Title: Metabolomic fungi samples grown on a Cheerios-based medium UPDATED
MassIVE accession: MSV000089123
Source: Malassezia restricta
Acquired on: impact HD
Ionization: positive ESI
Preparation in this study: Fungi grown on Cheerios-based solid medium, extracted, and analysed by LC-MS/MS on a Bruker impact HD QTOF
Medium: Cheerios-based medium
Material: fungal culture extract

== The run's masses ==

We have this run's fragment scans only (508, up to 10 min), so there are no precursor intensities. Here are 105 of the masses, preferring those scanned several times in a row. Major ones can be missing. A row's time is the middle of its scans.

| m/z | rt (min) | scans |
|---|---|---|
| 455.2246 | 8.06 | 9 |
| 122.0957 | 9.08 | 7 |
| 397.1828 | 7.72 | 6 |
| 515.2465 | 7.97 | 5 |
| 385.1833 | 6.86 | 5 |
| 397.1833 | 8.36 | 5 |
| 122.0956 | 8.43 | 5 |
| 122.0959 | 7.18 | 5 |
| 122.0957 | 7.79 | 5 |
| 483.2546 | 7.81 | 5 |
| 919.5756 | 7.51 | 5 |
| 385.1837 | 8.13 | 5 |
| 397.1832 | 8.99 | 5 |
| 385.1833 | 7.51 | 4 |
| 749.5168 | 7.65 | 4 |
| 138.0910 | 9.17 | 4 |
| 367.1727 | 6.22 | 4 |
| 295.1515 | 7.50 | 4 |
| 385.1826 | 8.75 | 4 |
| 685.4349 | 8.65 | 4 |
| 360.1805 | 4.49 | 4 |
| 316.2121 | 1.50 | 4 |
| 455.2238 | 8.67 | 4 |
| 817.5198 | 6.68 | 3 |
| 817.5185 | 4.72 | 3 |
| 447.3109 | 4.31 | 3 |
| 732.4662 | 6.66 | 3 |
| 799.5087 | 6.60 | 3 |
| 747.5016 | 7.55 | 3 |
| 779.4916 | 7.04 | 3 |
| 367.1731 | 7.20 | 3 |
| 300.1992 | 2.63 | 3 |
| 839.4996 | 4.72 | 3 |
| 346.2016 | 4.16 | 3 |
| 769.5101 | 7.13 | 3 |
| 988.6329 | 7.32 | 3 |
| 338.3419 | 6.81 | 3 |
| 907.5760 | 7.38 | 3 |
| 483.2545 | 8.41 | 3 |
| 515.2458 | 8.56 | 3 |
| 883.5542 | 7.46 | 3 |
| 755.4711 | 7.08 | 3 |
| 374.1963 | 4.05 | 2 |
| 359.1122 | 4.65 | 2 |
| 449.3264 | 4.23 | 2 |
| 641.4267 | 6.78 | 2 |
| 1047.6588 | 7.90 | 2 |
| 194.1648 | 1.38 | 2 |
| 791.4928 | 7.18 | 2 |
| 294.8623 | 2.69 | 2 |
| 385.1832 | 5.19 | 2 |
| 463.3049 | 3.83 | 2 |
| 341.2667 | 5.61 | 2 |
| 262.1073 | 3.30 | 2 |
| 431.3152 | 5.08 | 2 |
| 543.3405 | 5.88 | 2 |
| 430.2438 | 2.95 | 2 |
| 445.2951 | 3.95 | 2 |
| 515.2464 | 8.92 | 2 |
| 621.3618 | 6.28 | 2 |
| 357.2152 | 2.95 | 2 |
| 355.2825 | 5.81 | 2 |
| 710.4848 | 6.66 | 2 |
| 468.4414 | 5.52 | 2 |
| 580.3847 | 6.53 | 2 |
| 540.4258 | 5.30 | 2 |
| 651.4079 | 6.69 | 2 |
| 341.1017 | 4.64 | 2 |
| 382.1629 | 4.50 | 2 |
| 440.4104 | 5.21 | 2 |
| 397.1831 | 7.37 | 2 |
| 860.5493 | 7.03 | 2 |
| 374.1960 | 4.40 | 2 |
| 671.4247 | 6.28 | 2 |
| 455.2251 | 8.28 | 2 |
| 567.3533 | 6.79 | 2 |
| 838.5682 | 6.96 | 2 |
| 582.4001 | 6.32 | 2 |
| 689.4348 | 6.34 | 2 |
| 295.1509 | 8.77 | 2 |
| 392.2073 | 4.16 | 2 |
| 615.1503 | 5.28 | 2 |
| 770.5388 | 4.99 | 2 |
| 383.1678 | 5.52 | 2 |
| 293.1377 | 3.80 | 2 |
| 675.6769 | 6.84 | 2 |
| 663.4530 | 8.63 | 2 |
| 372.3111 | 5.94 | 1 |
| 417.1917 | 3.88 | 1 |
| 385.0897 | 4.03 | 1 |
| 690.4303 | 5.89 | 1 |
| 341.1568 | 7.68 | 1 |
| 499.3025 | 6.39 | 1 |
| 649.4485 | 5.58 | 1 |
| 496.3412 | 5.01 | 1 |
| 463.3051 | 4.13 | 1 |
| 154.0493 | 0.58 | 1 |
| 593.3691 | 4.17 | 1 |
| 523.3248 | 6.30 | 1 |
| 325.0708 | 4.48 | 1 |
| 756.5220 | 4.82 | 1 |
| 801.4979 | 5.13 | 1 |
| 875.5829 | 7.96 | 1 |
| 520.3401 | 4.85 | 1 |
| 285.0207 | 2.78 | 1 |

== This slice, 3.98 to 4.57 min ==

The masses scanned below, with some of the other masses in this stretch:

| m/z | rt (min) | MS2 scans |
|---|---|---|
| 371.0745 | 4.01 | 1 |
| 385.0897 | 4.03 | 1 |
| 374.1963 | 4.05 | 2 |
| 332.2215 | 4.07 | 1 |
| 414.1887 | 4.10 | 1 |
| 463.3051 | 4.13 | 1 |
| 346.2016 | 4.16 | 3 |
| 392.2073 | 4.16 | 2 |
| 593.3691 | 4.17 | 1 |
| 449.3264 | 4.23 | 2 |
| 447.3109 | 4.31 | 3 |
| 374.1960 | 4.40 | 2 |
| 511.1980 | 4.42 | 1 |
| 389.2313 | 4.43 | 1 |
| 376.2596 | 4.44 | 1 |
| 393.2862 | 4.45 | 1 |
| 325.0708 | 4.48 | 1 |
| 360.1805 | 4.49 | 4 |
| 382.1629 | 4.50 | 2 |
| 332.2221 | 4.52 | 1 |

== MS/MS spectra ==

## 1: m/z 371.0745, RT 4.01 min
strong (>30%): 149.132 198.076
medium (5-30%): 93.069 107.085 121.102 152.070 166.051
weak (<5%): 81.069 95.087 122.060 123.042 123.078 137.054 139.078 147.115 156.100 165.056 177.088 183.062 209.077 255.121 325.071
Best ion formula, uncertain: C17H16NaO8+. A better scan would help confirm this. Much of the strong signal is not assigned to this ion.

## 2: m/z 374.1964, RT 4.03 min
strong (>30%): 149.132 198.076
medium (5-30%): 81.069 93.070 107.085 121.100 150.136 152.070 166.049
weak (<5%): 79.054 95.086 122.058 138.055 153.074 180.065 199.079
Likely formula C21H27NO5 ([M+H]+, ion C21H28NO5+). Confidence 0.71.
Annotated peaks:
m/z 81.069 C6H9+
m/z 93.070 C7H9+
m/z 107.085 C8H11+
m/z 121.100 C9H13+
m/z 149.132 C11H17+
m/z 152.070 C8H10NO2+
m/z 166.049 C8H8NO3+
m/z 198.076 C9H12NO4+

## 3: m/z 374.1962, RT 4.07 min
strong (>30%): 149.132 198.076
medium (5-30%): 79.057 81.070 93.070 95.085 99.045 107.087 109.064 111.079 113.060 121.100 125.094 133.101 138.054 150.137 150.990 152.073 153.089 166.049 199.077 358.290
Ion formula C21H28NO5+; adduct and structure open. Confidence 0.95.
Annotated peaks:
m/z 81.070 C6H9+
m/z 93.070 C7H9+
m/z 95.085 C7H11+
m/z 109.064 C7H9O+
m/z 113.060 C6H9O2+
m/z 121.100 C9H13+
m/z 133.101 C10H13+
m/z 138.054 C7H8NO2+
m/z 149.132 C11H17+
m/z 166.049 C8H8NO3+
m/z 198.076 C9H12NO4+

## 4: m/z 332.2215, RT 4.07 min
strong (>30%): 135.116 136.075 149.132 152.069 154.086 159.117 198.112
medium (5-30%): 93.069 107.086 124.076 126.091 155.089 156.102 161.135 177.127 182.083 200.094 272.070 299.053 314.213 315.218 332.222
Ion formula C20H30NO3+; adduct and structure open. Confidence 1.00.
Annotated peaks:
m/z 93.069 C7H9+
m/z 107.086 C8H11+
m/z 124.076 C7H10NO+
m/z 126.091 C7H12NO+
m/z 135.116 C10H15+
m/z 136.075 C8H10NO+
m/z 149.132 C11H17+
m/z 154.086 C8H12NO2+
m/z 156.102 C8H14NO2+
m/z 159.117 C12H15+
m/z 177.127 C12H17O+
m/z 198.112 C10H16NO3+
m/z 314.213 C20H28NO2+ loss of H2O
m/z 332.222 C20H30NO3+ (precursor)

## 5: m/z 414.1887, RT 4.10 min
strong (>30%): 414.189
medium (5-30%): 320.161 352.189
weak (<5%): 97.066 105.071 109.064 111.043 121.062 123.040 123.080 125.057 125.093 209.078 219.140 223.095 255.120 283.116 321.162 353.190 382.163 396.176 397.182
Best ion formula, uncertain: C21H29NNaO6+. Confidence 0.65.
Annotated peaks:
m/z 111.043 C6H7O2+
m/z 320.161 C19H23NNaO2+ loss of C2H6O4
m/z 352.189 C20H27NNaO3+ loss of CH2O3
m/z 382.163 C20H25NNaO5+ loss of CH4O
m/z 396.176 C21H27NNaO5+ loss of H2O
m/z 414.189 C21H29NNaO6+ (precursor)

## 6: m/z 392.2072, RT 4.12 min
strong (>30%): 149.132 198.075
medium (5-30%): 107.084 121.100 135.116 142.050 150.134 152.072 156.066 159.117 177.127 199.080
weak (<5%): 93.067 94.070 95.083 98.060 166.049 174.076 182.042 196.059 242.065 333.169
Ion formula C21H30NO6+; adduct and structure open. Confidence 0.96.
Annotated peaks:
m/z 121.100 C9H13+
m/z 135.116 C10H15+
m/z 142.050 C6H8NO3+
m/z 149.132 C11H17+
m/z 156.066 C7H10NO3+
m/z 159.117 C12H15+
m/z 166.049 C8H8NO3+
m/z 177.127 C12H17O+
m/z 198.075 C9H12NO4+
m/z 333.169 C19H25O5+ loss of C2H5NO

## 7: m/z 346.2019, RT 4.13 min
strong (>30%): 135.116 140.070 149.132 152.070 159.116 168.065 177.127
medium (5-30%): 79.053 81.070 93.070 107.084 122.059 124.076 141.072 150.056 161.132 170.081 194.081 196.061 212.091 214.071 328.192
Ion formula C20H28NO4+; adduct and structure open. Confidence 1.00.
Annotated peaks:
m/z 79.053 C6H7+
m/z 81.070 C6H9+
m/z 93.070 C7H9+
m/z 107.084 C8H11+
m/z 122.059 C7H8NO+
m/z 124.076 C7H10NO+
m/z 135.116 C10H15+
m/z 140.070 C7H10NO2+
m/z 149.132 C11H17+
m/z 152.070 C8H10NO2+
m/z 159.116 C12H15+
m/z 161.132 C12H17+
m/z 168.065 C8H10NO3+
m/z 170.081 C8H12NO3+
m/z 177.127 C12H17O+
m/z 194.081 C10H12NO3+
m/z 196.061 C9H10NO4+
m/z 212.091 C10H14NO4+
m/z 328.192 C20H26NO3+ loss of H2O

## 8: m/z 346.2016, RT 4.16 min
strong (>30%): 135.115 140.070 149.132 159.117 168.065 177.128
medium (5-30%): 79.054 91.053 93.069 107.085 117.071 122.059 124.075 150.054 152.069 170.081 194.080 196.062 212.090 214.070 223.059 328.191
Ion formula C20H28NO4+; adduct and structure open. Confidence 1.00.
Annotated peaks:
m/z 79.054 C6H7+
m/z 93.069 C7H9+
m/z 107.085 C8H11+
m/z 117.071 C9H9+
m/z 122.059 C7H8NO+
m/z 124.075 C7H10NO+
m/z 135.115 C10H15+
m/z 140.070 C7H10NO2+
m/z 149.132 C11H17+
m/z 150.054 C8H8NO2+
m/z 159.117 C12H15+
m/z 168.065 C8H10NO3+
m/z 170.081 C8H12NO3+
m/z 194.080 C10H12NO3+
m/z 212.090 C10H14NO4+
m/z 328.191 C20H26NO3+ loss of H2O

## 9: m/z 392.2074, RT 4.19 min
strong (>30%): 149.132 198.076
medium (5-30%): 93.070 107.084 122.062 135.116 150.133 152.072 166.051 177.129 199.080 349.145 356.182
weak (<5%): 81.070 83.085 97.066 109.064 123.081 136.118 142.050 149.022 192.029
Ion formula C21H30NO6+; adduct and structure open. Confidence 0.96.
Annotated peaks:
m/z 93.070 C7H9+
m/z 135.116 C10H15+
m/z 142.050 C6H8NO3+
m/z 149.132 C11H17+
m/z 166.051 C8H8NO3+
m/z 198.076 C9H12NO4+
m/z 356.182 C21H26NO4+ loss of 2 H2O

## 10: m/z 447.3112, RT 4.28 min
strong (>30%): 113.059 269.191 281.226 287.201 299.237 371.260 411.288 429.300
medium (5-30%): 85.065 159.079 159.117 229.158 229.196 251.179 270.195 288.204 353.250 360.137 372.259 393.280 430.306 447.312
Likely formula C27H42O5 ([M+H]+, ion C27H43O5+). Confidence 0.78.
Annotated peaks:
m/z 85.065 C5H9O+
m/z 113.059 C6H9O2+
m/z 159.079 C11H11O+
m/z 159.117 C12H15+
m/z 229.158 C16H21O+
m/z 229.196 C17H25+
m/z 269.191 C19H25O+
m/z 281.226 C21H29+
m/z 287.201 C19H27O2+
m/z 299.237 C21H31O+
m/z 371.260 C24H35O3+ loss of C3H8O2
m/z 393.280 C27H37O2+ loss of 3 H2O
m/z 411.288 C27H39O3+ loss of 2 H2O
m/z 429.300 C27H41O4+ loss of H2O
m/z 447.312 C27H43O5+ (precursor)

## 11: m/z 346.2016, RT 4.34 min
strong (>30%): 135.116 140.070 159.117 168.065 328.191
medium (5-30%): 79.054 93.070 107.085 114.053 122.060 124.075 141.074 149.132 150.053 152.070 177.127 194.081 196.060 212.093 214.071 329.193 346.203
Ion formula C20H28NO4+; adduct and structure open. Confidence 1.00.
Annotated peaks:
m/z 79.054 C6H7+
m/z 93.070 C7H9+
m/z 107.085 C8H11+
m/z 114.053 C5H8NO2+
m/z 122.060 C7H8NO+
m/z 124.075 C7H10NO+
m/z 135.116 C10H15+
m/z 140.070 C7H10NO2+
m/z 149.132 C11H17+
m/z 150.053 C8H8NO2+
m/z 152.070 C8H10NO2+
m/z 159.117 C12H15+
m/z 168.065 C8H10NO3+
m/z 177.127 C12H17O+
m/z 194.081 C10H12NO3+
m/z 196.060 C9H10NO4+
m/z 212.093 C10H14NO4+
m/z 328.191 C20H26NO3+ loss of H2O
m/z 346.203 C20H28NO4+ (precursor)

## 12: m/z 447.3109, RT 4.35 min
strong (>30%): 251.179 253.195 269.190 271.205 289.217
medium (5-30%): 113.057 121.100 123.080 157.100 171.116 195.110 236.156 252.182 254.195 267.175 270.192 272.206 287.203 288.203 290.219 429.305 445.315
Ion formula C27H43O5+; adduct and structure open. Confidence 0.92.
Annotated peaks:
m/z 121.100 C9H13+
m/z 157.100 C12H13+
m/z 171.116 C13H15+
m/z 253.195 C19H25+
m/z 269.190 C19H25O+
m/z 271.205 C19H27O+
m/z 289.217 C19H29O2+
Candidates for C27H42O5 [M+H]+, with the chance of each:
CC1COC2(OC3C(O)C4C5CC=C6CC(O)CCC6(C)C5CCC4(C)C3C2C)C(O)C1 (0.14)
Cepagenin, CC1COC2(CC1O)OC1CC3C4CC=C5CC(O)CC(O)C5(C)C4CCC3(C)C1C2C (0.09)
CC1C2C(CC3C4CC=C5CC(O)CC(O)C5(C)C4CCC32C)OC12CCC(C)(CO)O2 (0.04)
CC1C2C(CC3C4CC=C5CC(O)CC(O)C5(C)C4CCC32C)OC12CCC(C)(O)CO2 (0.03)
not listed (0.70)

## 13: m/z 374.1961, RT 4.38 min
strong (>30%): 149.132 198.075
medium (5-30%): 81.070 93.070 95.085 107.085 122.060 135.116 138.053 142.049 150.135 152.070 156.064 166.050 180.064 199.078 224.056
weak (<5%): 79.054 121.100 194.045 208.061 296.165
Ion formula C21H28NO5+; adduct and structure open. Confidence 0.95.
Annotated peaks:
m/z 79.054 C6H7+
m/z 81.070 C6H9+
m/z 93.070 C7H9+
m/z 95.085 C7H11+
m/z 107.085 C8H11+
m/z 121.100 C9H13+
m/z 122.060 C7H8NO+
m/z 135.116 C10H15+
m/z 138.053 C7H8NO2+
m/z 142.049 C6H8NO3+
m/z 149.132 C11H17+
m/z 152.070 C8H10NO2+
m/z 156.064 C7H10NO3+
m/z 166.050 C8H8NO3+
m/z 198.075 C9H12NO4+
m/z 208.061 C10H10NO4+
m/z 224.056 C10H10NO5+

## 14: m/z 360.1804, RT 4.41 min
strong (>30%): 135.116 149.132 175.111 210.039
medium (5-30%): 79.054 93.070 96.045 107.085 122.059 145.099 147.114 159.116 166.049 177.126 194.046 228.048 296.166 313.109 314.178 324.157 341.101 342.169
Likely formula C20H25NO5 ([M+H]+, ion C20H26NO5+). Confidence 0.82.
Annotated peaks:
m/z 79.054 C6H7+
m/z 93.070 C7H9+
m/z 96.045 C5H6NO+
m/z 107.085 C8H11+
m/z 135.116 C10H15+
m/z 149.132 C11H17+
m/z 159.116 C12H15+
m/z 166.049 C8H8NO3+
m/z 175.111 C12H15O+
m/z 177.126 C12H17O+
m/z 194.046 C9H8NO4+
m/z 210.039 C9H8NO5+
m/z 296.166 C19H22NO2+ loss of CH2O2 + H2O
m/z 324.157 C20H22NO3+ loss of 2 H2O
m/z 342.169 C20H24NO4+ loss of H2O
Candidates for C20H25NO5 [M+H]+, with the chance of each:
CC1C=CC2CCCCC2C1C(=O)C1C(=O)N2CCC3C(=O)OC1C32O (0.35)
CC1C=CC2CCCCC2C1C(=O)C1=CC2(O)C(C(=O)O)CCN2C1=O (0.08)
not listed (0.57)

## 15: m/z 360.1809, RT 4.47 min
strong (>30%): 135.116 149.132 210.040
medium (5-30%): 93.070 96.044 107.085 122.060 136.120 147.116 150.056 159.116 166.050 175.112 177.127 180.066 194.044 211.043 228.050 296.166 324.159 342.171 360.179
Likely formula C20H25NO5 ([M+H]+, ion C20H26NO5+). Confidence 0.83.
Annotated peaks:
m/z 93.070 C7H9+
m/z 96.044 C5H6NO+
m/z 107.085 C8H11+
m/z 122.060 C7H8NO+
m/z 135.116 C10H15+
m/z 147.116 C11H15+
m/z 149.132 C11H17+
m/z 150.056 C8H8NO2+
m/z 159.116 C12H15+
m/z 166.050 C8H8NO3+
m/z 175.112 C12H15O+
m/z 177.127 C12H17O+
m/z 180.066 C9H10NO3+
m/z 194.044 C9H8NO4+
m/z 210.040 C9H8NO5+
m/z 296.166 C19H22NO2+ loss of CH2O2 + H2O
m/z 324.159 C20H22NO3+ loss of 2 H2O
m/z 342.171 C20H24NO4+ loss of H2O
m/z 360.179 C20H26NO5+ (precursor)
Candidates for C20H25NO5 [M+H]+, with the chance of each:
CC1C=CC2CCCCC2C1C(=O)C1C(=O)N2CCC3C(=O)OC1C32O (0.35)
CC1C=CC2CCCCC2C1C(=O)C1=CC2(O)C(C(=O)O)CCN2C1=O (0.08)
not listed (0.57)

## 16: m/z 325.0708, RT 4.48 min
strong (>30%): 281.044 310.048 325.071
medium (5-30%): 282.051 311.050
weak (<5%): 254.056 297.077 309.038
[M+H]+ of Sterigmatocystin (C18H12O6); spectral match. COc1cc2c(c3oc4cccc(O)c4c(=O)c13)C1C=COC1O2 Isomers are not excluded.
Annotated peaks:
m/z 281.044 C16H9O5+ loss of C2H4O
m/z 282.051 C16H10O5+•
m/z 297.077 C17H13O5+ loss of CO
m/z 309.038 C17H9O6+ loss of CH4
m/z 310.048 C17H10O6+•
m/z 325.071 C18H13O6+ (precursor)

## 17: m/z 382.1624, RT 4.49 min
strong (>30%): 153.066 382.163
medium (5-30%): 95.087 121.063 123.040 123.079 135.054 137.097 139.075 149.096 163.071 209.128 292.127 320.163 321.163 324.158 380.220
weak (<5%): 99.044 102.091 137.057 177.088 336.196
Comes out with scan 14, and together they fit one molecule, C20H25NO5, as [M+H]+ there and [M+Na]+ here. So this ion is probably C20H25NNaO5+.
Annotated peaks:
m/z 99.044 C5H7O2+
m/z 102.091 C5H12NO+
m/z 121.063 C6H10NaO+
m/z 137.097 C9H13O+
m/z 139.075 C8H11O2+
m/z 149.096 C10H13O+
m/z 177.088 C9H14NaO2+
m/z 292.127 C14H21NaO5+•
m/z 320.163 C19H23NNaO2+ loss of CH2O3
m/z 382.163 C20H25NNaO5+ (precursor)

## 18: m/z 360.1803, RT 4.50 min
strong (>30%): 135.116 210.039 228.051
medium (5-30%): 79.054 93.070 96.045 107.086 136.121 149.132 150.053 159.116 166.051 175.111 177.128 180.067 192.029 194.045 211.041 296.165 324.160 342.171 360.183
Likely formula C20H25NO5 ([M+H]+, ion C20H26NO5+). Confidence 0.83.
Annotated peaks:
m/z 79.054 C6H7+
m/z 93.070 C7H9+
m/z 96.045 C5H6NO+
m/z 107.086 C8H11+
m/z 135.116 C10H15+
m/z 149.132 C11H17+
m/z 159.116 C12H15+
m/z 166.051 C8H8NO3+
m/z 175.111 C12H15O+
m/z 177.128 C12H17O+
m/z 192.029 C9H6NO4+
m/z 194.045 C9H8NO4+
m/z 210.039 C9H8NO5+
m/z 296.165 C19H22NO2+ loss of CH2O2 + H2O
m/z 324.160 C20H22NO3+ loss of 2 H2O
m/z 342.171 C20H24NO4+ loss of H2O
m/z 360.183 C20H26NO5+ (precursor)
Candidates for C20H25NO5 [M+H]+, with the chance of each:
CC1C=CC2CCCCC2C1C(=O)C1C(=O)N2CCC3C(=O)OC1C32O (0.35)
CC1C=CC2CCCCC2C1C(=O)C1=CC2(O)C(C(=O)O)CCN2C1=O (0.08)
not listed (0.57)

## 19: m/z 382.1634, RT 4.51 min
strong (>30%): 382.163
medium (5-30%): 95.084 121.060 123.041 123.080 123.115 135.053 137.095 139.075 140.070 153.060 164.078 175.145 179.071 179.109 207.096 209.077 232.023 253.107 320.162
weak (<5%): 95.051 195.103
Elutes with scan 14, and together they fit one molecule, C20H25NO5, as [M+H]+ there and [M+Na]+ here. So this ion is probably C20H25NNaO5+.
Annotated peaks:
m/z 137.095 C9H13O+
m/z 139.075 C8H11O2+
m/z 140.070 C7H10NO2+
m/z 179.071 C10H11O3+
m/z 195.103 C14H13N+•
m/z 253.107 C13H17O5+
m/z 320.162 C19H23NNaO2+ loss of CH2O3
m/z 382.163 C20H25NNaO5+ (precursor)

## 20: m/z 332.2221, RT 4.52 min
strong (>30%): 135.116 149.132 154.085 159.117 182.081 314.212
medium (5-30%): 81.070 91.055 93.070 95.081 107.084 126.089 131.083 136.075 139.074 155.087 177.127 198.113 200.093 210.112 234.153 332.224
Ion formula C20H30NO3+; adduct and structure open. Confidence 1.00.
Annotated peaks:
m/z 81.070 C6H9+
m/z 93.070 C7H9+
m/z 135.116 C10H15+
m/z 136.075 C8H10NO+
m/z 139.074 C8H11O2+
m/z 149.132 C11H17+
m/z 159.117 C12H15+
m/z 177.127 C12H17O+
m/z 182.081 C9H12NO3+
m/z 198.113 C10H16NO3+
m/z 210.112 C11H16NO3+
m/z 314.212 C20H28NO2+ loss of H2O
m/z 332.224 C20H30NO3+ (precursor)

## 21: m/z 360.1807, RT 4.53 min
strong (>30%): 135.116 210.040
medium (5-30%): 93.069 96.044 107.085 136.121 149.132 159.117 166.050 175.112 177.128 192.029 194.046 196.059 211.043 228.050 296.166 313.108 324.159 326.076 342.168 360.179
Likely formula C20H25NO5 ([M+H]+, ion C20H26NO5+). Confidence 0.82.
Annotated peaks:
m/z 93.069 C7H9+
m/z 96.044 C5H6NO+
m/z 107.085 C8H11+
m/z 135.116 C10H15+
m/z 149.132 C11H17+
m/z 159.117 C12H15+
m/z 166.050 C8H8NO3+
m/z 175.112 C12H15O+
m/z 177.128 C12H17O+
m/z 192.029 C9H6NO4+
m/z 194.046 C9H8NO4+
m/z 196.059 C9H10NO4+
m/z 210.040 C9H8NO5+
m/z 296.166 C19H22NO2+ loss of CH2O2 + H2O
m/z 324.159 C20H22NO3+ loss of 2 H2O
m/z 342.168 C20H24NO4+ loss of H2O
m/z 360.179 C20H26NO5+ (precursor)
Candidates for C20H25NO5 [M+H]+, with the chance of each:
CC1C=CC2CCCCC2C1C(=O)C1C(=O)N2CCC3C(=O)OC1C32O (0.35)
CC1C=CC2CCCCC2C1C(=O)C1=CC2(O)C(C(=O)O)CCN2C1=O (0.08)
not listed (0.57)

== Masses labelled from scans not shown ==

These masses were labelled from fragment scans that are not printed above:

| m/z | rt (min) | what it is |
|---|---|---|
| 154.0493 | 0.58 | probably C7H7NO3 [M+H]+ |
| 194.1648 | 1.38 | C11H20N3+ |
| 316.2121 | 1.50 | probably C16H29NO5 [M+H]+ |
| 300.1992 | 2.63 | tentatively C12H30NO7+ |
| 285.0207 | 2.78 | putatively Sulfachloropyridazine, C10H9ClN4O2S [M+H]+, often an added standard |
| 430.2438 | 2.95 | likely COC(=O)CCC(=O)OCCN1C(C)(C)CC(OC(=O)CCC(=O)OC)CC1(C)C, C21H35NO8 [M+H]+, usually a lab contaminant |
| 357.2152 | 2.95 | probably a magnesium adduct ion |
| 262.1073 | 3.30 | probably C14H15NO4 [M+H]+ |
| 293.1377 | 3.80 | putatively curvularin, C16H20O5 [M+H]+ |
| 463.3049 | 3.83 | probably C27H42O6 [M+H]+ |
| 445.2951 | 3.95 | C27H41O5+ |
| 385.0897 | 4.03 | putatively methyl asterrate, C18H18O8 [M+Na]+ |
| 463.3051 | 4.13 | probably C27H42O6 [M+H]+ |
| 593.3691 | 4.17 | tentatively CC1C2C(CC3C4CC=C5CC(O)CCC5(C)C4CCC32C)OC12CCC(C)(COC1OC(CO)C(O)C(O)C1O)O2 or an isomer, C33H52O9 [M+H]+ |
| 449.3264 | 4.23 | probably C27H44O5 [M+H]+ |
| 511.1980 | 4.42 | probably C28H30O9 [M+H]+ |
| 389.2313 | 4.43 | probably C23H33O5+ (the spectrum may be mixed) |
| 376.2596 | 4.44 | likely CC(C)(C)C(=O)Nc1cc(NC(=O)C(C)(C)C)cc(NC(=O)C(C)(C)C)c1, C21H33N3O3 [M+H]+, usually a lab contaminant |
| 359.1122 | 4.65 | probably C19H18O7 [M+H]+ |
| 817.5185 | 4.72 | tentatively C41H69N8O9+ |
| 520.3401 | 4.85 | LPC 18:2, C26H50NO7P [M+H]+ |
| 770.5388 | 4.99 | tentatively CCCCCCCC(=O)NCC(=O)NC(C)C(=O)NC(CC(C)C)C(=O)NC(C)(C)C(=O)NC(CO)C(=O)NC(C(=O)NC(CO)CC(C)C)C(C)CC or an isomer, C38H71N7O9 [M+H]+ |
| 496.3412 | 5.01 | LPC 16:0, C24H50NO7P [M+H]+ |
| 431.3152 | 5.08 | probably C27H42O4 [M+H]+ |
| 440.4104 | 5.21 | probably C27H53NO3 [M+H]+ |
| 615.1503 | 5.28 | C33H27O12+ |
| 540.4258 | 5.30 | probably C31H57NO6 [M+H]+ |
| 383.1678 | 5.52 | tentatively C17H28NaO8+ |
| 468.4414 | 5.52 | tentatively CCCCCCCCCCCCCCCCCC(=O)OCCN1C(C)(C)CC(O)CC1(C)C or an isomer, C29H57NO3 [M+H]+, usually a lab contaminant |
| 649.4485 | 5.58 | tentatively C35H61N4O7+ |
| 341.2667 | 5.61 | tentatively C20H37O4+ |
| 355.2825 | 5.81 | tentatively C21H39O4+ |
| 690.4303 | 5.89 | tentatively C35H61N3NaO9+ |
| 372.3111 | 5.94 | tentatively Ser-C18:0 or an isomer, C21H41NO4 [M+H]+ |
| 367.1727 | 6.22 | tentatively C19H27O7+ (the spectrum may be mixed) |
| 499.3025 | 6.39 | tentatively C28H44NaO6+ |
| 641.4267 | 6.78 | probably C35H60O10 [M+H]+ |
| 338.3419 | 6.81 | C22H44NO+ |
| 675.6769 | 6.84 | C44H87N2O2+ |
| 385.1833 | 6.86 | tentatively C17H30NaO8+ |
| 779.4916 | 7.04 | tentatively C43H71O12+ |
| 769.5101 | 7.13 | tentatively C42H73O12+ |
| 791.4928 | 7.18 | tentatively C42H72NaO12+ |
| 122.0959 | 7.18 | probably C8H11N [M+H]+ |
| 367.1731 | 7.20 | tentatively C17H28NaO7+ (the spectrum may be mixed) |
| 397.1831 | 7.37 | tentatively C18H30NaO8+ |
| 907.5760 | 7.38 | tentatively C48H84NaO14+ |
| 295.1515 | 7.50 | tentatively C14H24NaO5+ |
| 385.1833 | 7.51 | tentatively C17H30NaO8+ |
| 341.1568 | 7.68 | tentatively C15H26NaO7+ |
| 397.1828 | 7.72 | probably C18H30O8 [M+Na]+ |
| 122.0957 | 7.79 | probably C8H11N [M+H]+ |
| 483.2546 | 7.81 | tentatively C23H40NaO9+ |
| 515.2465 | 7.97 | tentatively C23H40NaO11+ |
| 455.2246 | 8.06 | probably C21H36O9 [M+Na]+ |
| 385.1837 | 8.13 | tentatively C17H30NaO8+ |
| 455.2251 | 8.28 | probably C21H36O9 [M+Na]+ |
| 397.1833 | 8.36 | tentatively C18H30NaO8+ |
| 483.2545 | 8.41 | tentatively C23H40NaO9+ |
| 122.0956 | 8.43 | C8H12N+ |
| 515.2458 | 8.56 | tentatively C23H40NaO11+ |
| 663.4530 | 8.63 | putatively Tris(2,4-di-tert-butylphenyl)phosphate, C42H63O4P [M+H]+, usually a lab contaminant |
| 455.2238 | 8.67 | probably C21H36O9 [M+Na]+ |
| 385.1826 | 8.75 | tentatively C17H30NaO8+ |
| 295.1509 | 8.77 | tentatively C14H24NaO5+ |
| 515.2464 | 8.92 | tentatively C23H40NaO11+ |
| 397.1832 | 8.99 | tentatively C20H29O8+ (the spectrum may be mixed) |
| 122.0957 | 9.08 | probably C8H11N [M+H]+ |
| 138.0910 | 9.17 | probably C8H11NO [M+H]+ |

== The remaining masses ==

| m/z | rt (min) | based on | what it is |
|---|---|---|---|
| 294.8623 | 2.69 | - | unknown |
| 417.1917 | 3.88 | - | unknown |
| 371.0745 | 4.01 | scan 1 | tentatively C17H16NaO8+ (the spectrum may be mixed) |
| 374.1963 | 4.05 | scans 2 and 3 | probably C21H27NO5 [M+H]+ |
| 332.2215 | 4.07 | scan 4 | C20H30NO3+ |
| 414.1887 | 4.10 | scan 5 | tentatively C21H29NNaO6+ |
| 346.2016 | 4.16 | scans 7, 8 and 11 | C20H28NO4+ |
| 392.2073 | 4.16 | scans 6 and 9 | C21H30NO6+ |
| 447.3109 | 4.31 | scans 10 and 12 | probably C27H42O5 [M+H]+ |
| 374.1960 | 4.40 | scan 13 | C21H28NO5+ |
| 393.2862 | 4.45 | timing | probably [M+NH4]+ of the molecule that gives 376.2596 (C21H33N3O3), usually a lab contaminant |
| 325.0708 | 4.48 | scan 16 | putatively Sterigmatocystin, C18H12O6 [M+H]+ |
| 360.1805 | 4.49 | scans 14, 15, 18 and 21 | probably C20H25NO5 [M+H]+ |
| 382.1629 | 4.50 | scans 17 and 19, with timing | probably [M+Na]+ of the molecule that gives 360.1805 (C20H25NO5) |
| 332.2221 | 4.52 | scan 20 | C20H30NO3+ |
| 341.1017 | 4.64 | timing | probably [M+H-H2O]+ of the molecule that gives 359.1122 (C19H18O7) |
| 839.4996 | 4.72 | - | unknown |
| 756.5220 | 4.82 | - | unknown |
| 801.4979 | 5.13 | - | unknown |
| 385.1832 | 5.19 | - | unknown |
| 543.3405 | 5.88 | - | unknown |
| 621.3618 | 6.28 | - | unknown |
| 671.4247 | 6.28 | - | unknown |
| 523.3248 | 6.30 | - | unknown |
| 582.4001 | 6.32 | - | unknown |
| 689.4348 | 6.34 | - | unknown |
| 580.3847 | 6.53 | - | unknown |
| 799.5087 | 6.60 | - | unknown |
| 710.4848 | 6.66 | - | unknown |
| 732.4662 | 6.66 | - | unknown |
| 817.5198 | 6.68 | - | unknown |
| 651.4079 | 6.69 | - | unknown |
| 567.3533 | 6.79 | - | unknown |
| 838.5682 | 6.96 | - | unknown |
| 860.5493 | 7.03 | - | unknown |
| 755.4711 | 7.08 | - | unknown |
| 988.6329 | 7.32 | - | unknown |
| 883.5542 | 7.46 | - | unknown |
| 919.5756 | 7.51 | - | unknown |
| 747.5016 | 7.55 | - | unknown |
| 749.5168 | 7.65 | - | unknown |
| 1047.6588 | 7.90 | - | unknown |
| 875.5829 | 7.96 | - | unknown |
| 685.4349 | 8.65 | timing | probably [M+Na]+ of the molecule that gives 663.4530 (putatively Tris(2,4-di-tert-butylphenyl)phosphate), usually a lab contaminant |

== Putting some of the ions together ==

- At 4.44 min, 2 masses probably come from one molecule, likely CC(C)(C)C(=O)Nc1cc(NC(=O)C(C)(C)C)cc(NC(=O)C(C)(C)C)c1 (C21H33N3O3), usually a lab contaminant: 376.2596 [M+H]+ and 393.2862 [M+NH4]+.
- At 4.49 min, 2 masses probably come from one molecule, C20H25NO5: 360.1805 [M+H]+ and 382.1629 [M+Na]+.
- At 4.65 min, 2 masses probably come from one molecule, C19H18O7: 359.1122 [M+H]+ and 341.1017 [M+H-H2O]+.
- At 8.63 min, 2 masses probably come from one molecule, putatively Tris(2,4-di-tert-butylphenyl)phosphate (C42H63O4P), usually a lab contaminant: 663.4530 [M+H]+ and 685.4349 [M+Na]+.